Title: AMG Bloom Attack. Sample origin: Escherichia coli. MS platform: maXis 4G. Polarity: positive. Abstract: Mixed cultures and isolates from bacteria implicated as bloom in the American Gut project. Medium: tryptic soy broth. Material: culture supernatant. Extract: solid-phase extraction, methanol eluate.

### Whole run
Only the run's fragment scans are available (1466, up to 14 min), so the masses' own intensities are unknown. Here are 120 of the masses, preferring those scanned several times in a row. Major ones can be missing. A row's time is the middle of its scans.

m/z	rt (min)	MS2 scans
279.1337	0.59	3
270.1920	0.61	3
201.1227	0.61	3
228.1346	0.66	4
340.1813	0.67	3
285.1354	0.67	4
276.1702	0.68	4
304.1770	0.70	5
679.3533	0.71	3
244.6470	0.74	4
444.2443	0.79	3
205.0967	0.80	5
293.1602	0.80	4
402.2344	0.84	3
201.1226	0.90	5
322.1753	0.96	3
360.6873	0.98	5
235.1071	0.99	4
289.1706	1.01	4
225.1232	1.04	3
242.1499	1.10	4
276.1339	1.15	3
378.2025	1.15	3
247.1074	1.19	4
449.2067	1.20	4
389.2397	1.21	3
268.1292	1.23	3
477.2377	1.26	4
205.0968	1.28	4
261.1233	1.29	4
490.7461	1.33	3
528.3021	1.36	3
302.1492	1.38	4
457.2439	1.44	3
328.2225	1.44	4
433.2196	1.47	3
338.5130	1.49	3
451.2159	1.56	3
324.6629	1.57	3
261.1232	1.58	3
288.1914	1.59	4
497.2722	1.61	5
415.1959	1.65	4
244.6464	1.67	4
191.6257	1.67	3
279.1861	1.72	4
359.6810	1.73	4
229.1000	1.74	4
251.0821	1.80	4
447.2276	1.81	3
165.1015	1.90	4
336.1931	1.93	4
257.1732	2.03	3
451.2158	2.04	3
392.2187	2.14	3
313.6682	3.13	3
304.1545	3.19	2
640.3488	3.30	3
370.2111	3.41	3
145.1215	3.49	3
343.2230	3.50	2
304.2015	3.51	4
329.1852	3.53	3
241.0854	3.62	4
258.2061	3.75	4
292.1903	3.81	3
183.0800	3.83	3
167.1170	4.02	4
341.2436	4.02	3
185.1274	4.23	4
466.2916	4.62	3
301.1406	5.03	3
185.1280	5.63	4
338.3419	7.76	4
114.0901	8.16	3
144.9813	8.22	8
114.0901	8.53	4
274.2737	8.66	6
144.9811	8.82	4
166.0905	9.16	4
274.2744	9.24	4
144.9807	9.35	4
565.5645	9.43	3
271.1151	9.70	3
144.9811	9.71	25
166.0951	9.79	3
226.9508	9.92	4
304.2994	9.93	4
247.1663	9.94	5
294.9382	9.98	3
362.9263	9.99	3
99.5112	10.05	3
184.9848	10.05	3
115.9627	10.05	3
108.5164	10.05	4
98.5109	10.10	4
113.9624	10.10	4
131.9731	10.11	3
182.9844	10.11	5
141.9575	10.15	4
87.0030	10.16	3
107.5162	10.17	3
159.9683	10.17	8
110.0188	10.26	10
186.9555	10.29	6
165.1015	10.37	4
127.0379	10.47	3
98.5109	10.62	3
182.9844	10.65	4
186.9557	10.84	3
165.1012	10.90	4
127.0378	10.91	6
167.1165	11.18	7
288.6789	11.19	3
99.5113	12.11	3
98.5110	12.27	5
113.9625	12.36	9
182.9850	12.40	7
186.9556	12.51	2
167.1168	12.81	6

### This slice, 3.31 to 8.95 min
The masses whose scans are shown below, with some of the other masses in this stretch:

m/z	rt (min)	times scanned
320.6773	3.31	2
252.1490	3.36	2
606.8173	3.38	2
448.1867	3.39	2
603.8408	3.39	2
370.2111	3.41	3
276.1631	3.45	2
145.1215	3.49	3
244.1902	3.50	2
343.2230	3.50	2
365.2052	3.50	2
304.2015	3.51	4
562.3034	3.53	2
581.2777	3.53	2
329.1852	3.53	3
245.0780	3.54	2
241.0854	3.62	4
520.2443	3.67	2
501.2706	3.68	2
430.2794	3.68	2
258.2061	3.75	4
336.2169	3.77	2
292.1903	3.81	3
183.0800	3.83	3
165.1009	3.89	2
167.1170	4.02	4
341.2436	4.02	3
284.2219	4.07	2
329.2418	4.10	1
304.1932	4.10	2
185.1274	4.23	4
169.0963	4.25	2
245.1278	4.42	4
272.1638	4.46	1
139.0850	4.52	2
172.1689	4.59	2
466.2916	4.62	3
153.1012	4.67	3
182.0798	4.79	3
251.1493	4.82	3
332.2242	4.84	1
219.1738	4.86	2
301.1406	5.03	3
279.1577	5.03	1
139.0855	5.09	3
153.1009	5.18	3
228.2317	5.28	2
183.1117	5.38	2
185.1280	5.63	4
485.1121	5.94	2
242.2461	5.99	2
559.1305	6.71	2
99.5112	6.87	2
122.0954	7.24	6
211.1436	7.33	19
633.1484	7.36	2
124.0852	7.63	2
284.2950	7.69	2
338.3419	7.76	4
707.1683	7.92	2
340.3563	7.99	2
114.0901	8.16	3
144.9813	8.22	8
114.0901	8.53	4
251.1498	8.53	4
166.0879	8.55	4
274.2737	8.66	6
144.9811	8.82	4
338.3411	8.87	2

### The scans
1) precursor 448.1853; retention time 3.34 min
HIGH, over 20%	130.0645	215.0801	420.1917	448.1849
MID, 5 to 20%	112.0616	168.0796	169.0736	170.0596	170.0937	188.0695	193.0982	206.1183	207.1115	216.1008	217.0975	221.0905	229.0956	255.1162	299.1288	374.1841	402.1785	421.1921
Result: Tentative composition C25H26N3O5+. Estimated probability 0.82.
Annotated peaks: 130.0645 C9H8N+ | 168.0796 C12H10N+ | 169.0736 C11H9N2+ | 170.0596 C11H8NO+ | 170.0937 C12H12N+ | 188.0695 C11H10NO2+ | 193.0982 C15H13+ | 207.1115 C11H15N2O2+ | 215.0801 C12H11N2O2+ | 216.1008 C13H14NO2+ | 221.0905 C11H13N2O3+ | 229.0956 C13H13N2O2+ | 255.1162 C20H15+ | 374.1841 C23H24N3O2+ (C2H2O3 lost) | 402.1785 C24H24N3O3+ (CH2O2 lost) | 420.1917 C24H26N3O4+ (CO lost) | 448.1849 C25H26N3O5+ precursor

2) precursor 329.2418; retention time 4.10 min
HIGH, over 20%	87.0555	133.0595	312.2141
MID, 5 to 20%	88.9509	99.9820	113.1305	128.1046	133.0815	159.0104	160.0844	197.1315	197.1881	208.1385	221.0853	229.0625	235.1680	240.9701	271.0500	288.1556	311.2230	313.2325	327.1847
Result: Mass differences fit NH3 to 312.2141. Candidate ion formulas, none certain: C17H33N2O4+, score 0.76. The first would be C17H32N2O4 as [M+H]+. Assuming C17H33N2O4+: peaks explained: 312.2141 C17H30NO4+, 235.1680 C15H23O2+, 197.1881 C13H25O+, 197.1315 C15H17+, 133.0595 C4H9N2O3+, 128.1046 C7H14NO+, 113.1305 C8H17+, 87.0555 C3H7N2O+.

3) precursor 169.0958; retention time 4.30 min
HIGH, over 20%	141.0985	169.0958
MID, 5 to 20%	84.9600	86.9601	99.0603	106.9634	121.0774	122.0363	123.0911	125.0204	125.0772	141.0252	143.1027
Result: Tentative composition C8H13N2O2+. A better scan would help confirm this.

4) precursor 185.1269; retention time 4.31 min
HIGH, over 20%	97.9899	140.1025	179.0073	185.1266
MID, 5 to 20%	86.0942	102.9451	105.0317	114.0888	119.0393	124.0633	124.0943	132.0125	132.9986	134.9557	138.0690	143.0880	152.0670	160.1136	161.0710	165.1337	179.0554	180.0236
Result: Tentative composition C9H17N2O2+. A better scan would help confirm this. Much of the strong signal is not assigned to this ion.

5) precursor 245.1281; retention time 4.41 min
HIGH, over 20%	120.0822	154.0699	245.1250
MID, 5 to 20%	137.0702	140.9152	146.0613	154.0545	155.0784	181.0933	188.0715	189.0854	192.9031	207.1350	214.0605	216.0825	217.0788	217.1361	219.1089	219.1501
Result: Tentative composition C14H17N2O2+. A better scan would help confirm this.

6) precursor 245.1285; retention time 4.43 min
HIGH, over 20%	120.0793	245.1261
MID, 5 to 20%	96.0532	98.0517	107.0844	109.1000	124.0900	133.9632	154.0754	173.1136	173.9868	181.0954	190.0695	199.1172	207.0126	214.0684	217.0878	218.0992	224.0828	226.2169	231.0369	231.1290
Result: Tentative composition C14H17N2O2+.

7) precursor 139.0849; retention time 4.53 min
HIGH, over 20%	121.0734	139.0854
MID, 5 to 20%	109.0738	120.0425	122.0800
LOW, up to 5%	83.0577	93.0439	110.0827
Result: C7H11N2O+; most likely C7H10N2O as [M+H]+. No structure assigned. Estimated probability 0.82.
Chance of each structure for C7H10N2O [M+H]+: N-(6-imino-2-methylcyclohexa-1,3-dien-1-yl)hydroxylamine, CC1=C(NO)C(=N)CC=C1, p=0.05 | 1-hydroxy-N,3-dimethylpyridin-2-imine, CN=c1c(C)cccn1O, p=0.03 | (5-ethenyl-1-methylimidazol-2-yl)methanol, C=Cc1cnc(CO)n1C, p=0.03 | not listed, p=0.89
Annotated peaks: 93.0439 C5H5N2+ (C2H6O lost) | 109.0738 C6H9N2+ (CH2O lost) | 121.0734 C7H9N2+ (H2O lost) | 139.0854 C7H11N2O+ precursor

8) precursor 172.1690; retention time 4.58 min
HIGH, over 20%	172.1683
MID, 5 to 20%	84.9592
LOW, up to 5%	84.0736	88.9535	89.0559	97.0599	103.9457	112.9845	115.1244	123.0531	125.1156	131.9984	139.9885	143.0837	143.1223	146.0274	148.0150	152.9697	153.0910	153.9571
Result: Tentative composition C10H22NO+. A better scan would help confirm this.

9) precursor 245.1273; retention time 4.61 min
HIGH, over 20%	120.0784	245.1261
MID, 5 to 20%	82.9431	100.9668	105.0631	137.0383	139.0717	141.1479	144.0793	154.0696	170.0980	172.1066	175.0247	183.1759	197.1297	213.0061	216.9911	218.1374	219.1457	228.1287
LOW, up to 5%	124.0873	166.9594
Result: [M+H]+ of C14H16N2O2; a weak lead is cyclo(L-Phe-D-Pro), O=C1NC(Cc2ccccc2)C(=O)N2CCCC12 or something close to it.

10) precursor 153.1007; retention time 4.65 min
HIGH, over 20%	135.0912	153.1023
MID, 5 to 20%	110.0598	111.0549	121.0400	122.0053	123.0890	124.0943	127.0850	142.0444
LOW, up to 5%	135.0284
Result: C8H13N2O+; most likely C8H12N2O as [M+H]+. No structure assigned. A better scan would help confirm this. Estimated probability 0.90.
Annotated peaks: 110.0598 C6H8NO+ (C2H5N lost) | 111.0549 C5H7N2O+ (C3H6 lost) | 123.0890 C7H11N2+ (CH2O lost) | 127.0850 C6H11N2O+ (C2H2 lost) | 135.0912 C8H11N2+ (H2O lost) | 153.1023 C8H13N2O+ precursor

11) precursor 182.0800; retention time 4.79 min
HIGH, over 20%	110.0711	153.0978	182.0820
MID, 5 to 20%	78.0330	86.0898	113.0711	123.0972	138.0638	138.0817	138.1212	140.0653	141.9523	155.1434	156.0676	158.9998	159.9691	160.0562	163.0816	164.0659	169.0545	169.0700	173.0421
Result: Small ions: 113.0711 C5H9N2O+.

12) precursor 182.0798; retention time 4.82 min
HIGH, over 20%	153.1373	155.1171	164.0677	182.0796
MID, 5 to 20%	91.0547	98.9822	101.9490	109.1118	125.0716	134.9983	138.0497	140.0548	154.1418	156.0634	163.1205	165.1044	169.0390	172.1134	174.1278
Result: Tentative composition C9H12NO3+. A better scan would help confirm this.

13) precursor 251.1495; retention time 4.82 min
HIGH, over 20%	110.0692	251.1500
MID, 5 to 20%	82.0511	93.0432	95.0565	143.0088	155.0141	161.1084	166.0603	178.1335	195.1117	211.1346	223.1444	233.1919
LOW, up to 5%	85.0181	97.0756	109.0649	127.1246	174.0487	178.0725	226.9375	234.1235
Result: Tentative composition C12H19N4O2+. Estimated probability 0.62. Likely class: Carboxylic acids and derivatives.
Chance of each structure for C12H18N4O2 [M+H]+: Cyclo(histidyl-leucyl), CC(C)CC1NC(=O)C(Cc2cnc[nH]2)NC1=O, p=0.14 | not listed, p=0.86
Annotated peaks: 93.0432 C5H5N2+ | 97.0756 C5H9N2+ | 109.0649 C7H9O+ | 110.0692 C5H8N3+ | 166.0603 C7H8N3O2+ (C5H11N lost) | 195.1117 C10H15N2O2+ (C2H4N2 lost) | 234.1235 C12H16N3O2+ (NH3 lost) | 251.1500 C12H19N4O2+ precursor

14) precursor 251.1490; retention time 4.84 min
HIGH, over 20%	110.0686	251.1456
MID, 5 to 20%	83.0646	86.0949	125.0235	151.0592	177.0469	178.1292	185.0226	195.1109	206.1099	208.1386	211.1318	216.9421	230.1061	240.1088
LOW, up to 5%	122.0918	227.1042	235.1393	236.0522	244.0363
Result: C12H19N4O2+; most likely C12H18N4O2 as [M+H]+. No structure assigned. A better scan would help confirm this. Estimated probability 0.78.
Annotated peaks: 86.0949 C5H12N+ | 110.0686 C5H8N3+ | 122.0918 C3H12N3O2+ | 151.0592 C6H7N4O+ | 195.1109 C10H15N2O2+ (C2H4N2 lost) | 251.1456 C12H19N4O2+ precursor

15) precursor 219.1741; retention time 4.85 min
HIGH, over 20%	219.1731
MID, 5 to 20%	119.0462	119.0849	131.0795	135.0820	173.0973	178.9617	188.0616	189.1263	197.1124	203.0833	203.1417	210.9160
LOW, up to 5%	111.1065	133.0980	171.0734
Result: Tentative composition C15H23O+. A better scan would help confirm this.

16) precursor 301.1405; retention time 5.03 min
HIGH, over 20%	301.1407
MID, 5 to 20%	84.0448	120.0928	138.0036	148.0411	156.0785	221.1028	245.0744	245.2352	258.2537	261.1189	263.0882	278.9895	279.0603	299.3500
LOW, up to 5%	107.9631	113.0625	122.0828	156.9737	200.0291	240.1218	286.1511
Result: Tentative composition C16H22NaO4+. A better scan would help confirm this.

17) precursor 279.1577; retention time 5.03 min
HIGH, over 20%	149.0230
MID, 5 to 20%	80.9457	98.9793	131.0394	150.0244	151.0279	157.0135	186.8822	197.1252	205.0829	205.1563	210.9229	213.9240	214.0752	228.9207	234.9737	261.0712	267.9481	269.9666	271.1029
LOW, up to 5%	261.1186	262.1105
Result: [M+H]+ of C16H22O4; a weak lead is Dibutyl phthalate, CCCCOC(=O)c1ccccc1C(=O)OCCCC or something close to it. Estimated probability 0.56. Likely class: Benzene and substituted derivatives.
Chance of each structure for C16H22O4 [M+H]+: Dibutyl phthalate, CCCCOC(=O)c1ccccc1C(=O)OCCCC, p=0.26 | Butyl isobutyl phthalate, CCCCOC(=O)c1ccccc1C(=O)OCC(C)C, p=0.05 | not listed, p=0.69
Annotated peaks: 149.0230 C8H5O3+ | 205.0829 C12H13O3+ (C4H10O lost) | 205.1563 C14H21O+ (C2H2O3 lost)

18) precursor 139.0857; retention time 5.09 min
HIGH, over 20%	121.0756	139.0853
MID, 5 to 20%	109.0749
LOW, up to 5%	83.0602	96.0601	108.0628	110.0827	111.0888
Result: C7H11N2O+; most likely C7H10N2O as [M+H]+. No structure assigned. Estimated probability 0.90.
Chance of each structure for C7H10N2O [M+H]+: 2-(3-methylpyrazin-2-yl)ethanol, Cc1nccnc1CCO, p=0.23 | 2-(6-methylpyrazin-2-yl)ethanol, Cc1cncc(CCO)n1, p=0.21 | 2-(5-methylpyrazin-2-yl)ethanol, Cc1cnc(CCO)cn1, p=0.05 | 3-(2-methyl-1H-imidazol-5-yl)prop-2-en-1-ol, Cc1ncc(C=CCO)[nH]1, p=0.03 | not listed, p=0.48
Annotated peaks: 83.0602 C4H7N2+ (C3H4O lost) | 109.0749 C6H9N2+ (CH2O lost) | 121.0756 C7H9N2+ (H2O lost) | 139.0853 C7H11N2O+ precursor

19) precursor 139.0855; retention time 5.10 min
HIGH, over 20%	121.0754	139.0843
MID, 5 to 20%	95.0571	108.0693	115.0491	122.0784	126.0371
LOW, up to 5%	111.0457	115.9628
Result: Ion formula C7H11N2O+; adduct and structure open. A better scan would help confirm this.

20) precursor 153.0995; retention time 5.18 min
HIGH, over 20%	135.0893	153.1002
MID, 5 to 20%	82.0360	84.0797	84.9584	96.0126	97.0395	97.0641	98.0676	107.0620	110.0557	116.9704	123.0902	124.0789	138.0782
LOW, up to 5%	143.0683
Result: Small ions: 84.0797 C5H10N+.

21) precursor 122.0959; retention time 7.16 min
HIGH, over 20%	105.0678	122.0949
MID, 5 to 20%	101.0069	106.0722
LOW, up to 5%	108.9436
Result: Ion formula C8H12N+; adduct and structure open. Estimated probability 0.94.
Annotated peaks: 105.0678 C8H9+ (NH3 lost) | 122.0949 C8H12N+ precursor

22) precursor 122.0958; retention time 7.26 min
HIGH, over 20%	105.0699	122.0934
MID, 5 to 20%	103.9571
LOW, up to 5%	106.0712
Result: Ion formula C8H12N+; adduct and structure open. Estimated probability 0.96.
Annotated peaks: 105.0699 C8H9+ (NH3 lost)

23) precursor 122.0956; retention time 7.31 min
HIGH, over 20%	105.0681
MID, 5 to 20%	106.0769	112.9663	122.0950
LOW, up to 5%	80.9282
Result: Ion formula C8H12N+; adduct and structure open. Estimated probability 0.92.
Annotated peaks: 105.0681 C8H9+ (NH3 lost) | 122.0950 C8H12N+ precursor

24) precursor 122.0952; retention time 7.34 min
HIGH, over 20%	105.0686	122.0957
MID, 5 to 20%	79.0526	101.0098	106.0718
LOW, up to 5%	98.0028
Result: Ion formula C8H12N+; adduct and structure open. Estimated probability 1.00. Likely class: Benzene and substituted derivatives.
Annotated peaks: 79.0526 C6H7+ (C2H5N lost) | 105.0686 C8H9+ (NH3 lost) | 122.0957 C8H12N+ precursor

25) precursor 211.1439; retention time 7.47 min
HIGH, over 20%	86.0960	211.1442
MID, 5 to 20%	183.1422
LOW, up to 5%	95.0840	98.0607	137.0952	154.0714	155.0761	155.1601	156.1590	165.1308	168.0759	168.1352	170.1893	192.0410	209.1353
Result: Ion formula C11H19N2O2+; adduct and structure open. Estimated probability 0.90.
Chance of each structure for C11H18N2O2 [M+H]+: Cyclo(proline-leucine), CC(C)CC1NC(=O)C2CCCN2C1=O, p=0.06 | CCCCC1NC(=O)C2CCCN2C1=O, p=0.06 | not listed, p=0.88
Annotated peaks: 86.0960 C5H12N+ | 95.0840 C7H11+ | 98.0607 C5H8NO+ | 137.0952 C9H13O+ (C2H6N2O lost) | 168.1352 C10H18NO+ (HNCO lost) | 211.1442 C11H19N2O2+ precursor

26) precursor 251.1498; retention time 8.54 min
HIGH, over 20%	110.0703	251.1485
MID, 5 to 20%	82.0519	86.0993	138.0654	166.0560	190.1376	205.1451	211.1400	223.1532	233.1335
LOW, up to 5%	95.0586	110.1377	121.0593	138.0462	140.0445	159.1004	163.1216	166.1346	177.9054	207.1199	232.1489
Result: C12H19N4O2+; most likely C12H18N4O2 as [M+H]+. No structure assigned. Estimated probability 0.91. Likely class: Carboxylic acids and derivatives.
Chance of each structure: Histidinyl-Isoleucine, CCC(C)C(NC(=O)C(N)Cc1c[nH]cn1)C(=O)O as [M+H-H2O]+, p=0.08 | Cyclo(histidyl-leucyl), CC(C)CC1NC(=O)C(Cc2cnc[nH]2)NC1=O as [M+H]+, p=0.06 | not listed, p=0.86
Annotated peaks: 95.0586 C5H7N2+ | 110.0703 C5H8N3+ | 138.0654 C6H8N3O+ | 140.0445 C5H6N3O2+ | 163.1216 C10H15N2+ (C2H4N2O2 lost) | 205.1451 C11H17N4+ (CH2O2 lost) | 211.1400 C11H19N2O2+ (CN2 lost) | 223.1532 C11H19N4O+ (CO lost) | 251.1485 C12H19N4O2+ precursor

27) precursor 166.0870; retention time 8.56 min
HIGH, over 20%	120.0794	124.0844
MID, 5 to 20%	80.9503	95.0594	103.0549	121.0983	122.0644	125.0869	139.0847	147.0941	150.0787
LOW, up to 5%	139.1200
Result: C9H12NO2+; most likely C9H11NO2 as [M+H]+. No structure assigned. Estimated probability 0.96.
Chance of each structure for C9H11NO2 [M+H]+: Phenylalanine, NC(Cc1ccccc1)C(=O)O, p=0.29 | not listed, p=0.71
Annotated peaks: 103.0549 C8H7+ (CH5NO2 lost) | 120.0794 C8H10N+ (CH2O2 lost)

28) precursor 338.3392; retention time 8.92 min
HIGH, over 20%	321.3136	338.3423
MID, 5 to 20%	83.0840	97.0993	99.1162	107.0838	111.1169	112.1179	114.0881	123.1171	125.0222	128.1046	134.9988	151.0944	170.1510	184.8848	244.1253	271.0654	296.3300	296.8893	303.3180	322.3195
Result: A weak lead: FA 22:1 amide, C22H43NO, [M+H]+. Estimated probability 0.56.
Annotated peaks: 83.0840 C6H11+ | 97.0993 C7H13+ | 99.1162 C7H15+ | 107.0838 C8H11+ | 111.1169 C8H15+ | 123.1171 C9H15+ | 128.1046 C7H14NO+ | 170.1510 C10H20NO+ | 296.3300 C20H42N+ (C2H2O lost) | 321.3136 C22H41O+ (NH3 lost) | 338.3423 C22H44NO+ precursor

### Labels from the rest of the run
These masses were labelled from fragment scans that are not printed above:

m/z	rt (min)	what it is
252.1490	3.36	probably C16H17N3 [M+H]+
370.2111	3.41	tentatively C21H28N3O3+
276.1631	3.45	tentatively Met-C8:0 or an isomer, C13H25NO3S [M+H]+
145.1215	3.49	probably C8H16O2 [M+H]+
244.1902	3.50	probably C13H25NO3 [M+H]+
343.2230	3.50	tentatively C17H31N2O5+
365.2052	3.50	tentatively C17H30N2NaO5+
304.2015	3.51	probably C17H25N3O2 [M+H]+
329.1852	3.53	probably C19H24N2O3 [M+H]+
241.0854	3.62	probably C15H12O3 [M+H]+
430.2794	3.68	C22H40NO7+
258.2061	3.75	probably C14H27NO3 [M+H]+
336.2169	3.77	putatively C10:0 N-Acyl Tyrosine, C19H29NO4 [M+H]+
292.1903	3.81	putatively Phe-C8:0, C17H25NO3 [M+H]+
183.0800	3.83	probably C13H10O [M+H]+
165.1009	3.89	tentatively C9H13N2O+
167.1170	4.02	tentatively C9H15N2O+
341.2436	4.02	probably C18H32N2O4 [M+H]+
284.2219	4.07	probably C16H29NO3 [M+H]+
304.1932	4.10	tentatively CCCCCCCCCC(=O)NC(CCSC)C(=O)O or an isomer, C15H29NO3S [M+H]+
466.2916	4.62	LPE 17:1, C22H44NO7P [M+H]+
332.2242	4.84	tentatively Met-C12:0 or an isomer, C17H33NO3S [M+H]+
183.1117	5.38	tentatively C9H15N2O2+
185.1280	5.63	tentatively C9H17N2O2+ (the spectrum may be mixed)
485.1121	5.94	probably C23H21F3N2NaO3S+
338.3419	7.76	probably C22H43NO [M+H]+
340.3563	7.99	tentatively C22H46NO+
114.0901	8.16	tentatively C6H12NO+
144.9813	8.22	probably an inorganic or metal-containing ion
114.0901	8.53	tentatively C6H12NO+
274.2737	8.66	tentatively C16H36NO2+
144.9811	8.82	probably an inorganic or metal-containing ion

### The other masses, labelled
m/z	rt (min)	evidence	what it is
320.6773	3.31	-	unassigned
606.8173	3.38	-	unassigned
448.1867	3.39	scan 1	tentatively C25H26N3O5+
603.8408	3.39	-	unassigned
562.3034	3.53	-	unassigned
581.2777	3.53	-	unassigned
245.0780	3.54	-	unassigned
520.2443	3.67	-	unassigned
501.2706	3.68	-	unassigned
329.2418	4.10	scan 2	unassigned
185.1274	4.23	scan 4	tentatively C9H17N2O2+ (the spectrum may be mixed)
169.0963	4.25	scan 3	tentatively C8H13N2O2+
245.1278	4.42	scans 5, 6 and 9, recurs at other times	tentatively cyclo(L-Phe-D-Pro) or an isomer, C14H16N2O2 [M+H]+ (perhaps background, or a peak's tail)
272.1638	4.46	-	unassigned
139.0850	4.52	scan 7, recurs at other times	probably C7H10N2O [M+H]+ (perhaps background, or a peak's tail)
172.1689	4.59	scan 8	tentatively C10H22NO+
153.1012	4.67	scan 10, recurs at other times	probably C8H12N2O [M+H]+ (perhaps background, or a peak's tail)
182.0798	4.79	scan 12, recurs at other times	tentatively C9H12NO3+ (perhaps background, or a peak's tail)
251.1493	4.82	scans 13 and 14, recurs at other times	probably C12H18N4O2 [M+H]+ (perhaps background, or a peak's tail)
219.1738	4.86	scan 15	tentatively C15H23O+
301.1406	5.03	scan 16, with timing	probably [M+Na]+ of the molecule that gives 279.1577 (tentatively Dibutyl phthalate or an isomer), usually a lab contaminant
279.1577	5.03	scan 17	tentatively Dibutyl phthalate or an isomer, C16H22O4 [M+H]+, usually a lab contaminant
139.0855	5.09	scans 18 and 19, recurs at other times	probably C7H10N2O [M+H]+ (perhaps background, or a peak's tail)
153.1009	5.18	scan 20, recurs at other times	unassigned (perhaps background, or a peak's tail)
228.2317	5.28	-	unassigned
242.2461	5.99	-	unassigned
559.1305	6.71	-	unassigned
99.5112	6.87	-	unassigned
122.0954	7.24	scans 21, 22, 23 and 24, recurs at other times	C8H12N+ (perhaps background, or a peak's tail)
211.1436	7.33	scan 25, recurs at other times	C11H19N2O2+ (perhaps background, or a peak's tail)
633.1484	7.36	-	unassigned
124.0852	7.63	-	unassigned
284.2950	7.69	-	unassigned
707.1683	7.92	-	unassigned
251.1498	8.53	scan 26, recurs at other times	probably C12H18N4O2 [M+H]+ (perhaps background, or a peak's tail)
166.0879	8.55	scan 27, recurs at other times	probably C9H11NO2 [M+H]+ (perhaps background, or a peak's tail)
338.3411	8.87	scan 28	tentatively FA 22:1 amide, C22H43NO [M+H]+, usually a lab contaminant

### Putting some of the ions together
- At 5.03 min, 2 masses probably come from one molecule, tentatively Dibutyl phthalate or an isomer (C16H22O4), usually a lab contaminant: 279.1577 [M+H]+ and 301.1406 [M+Na]+.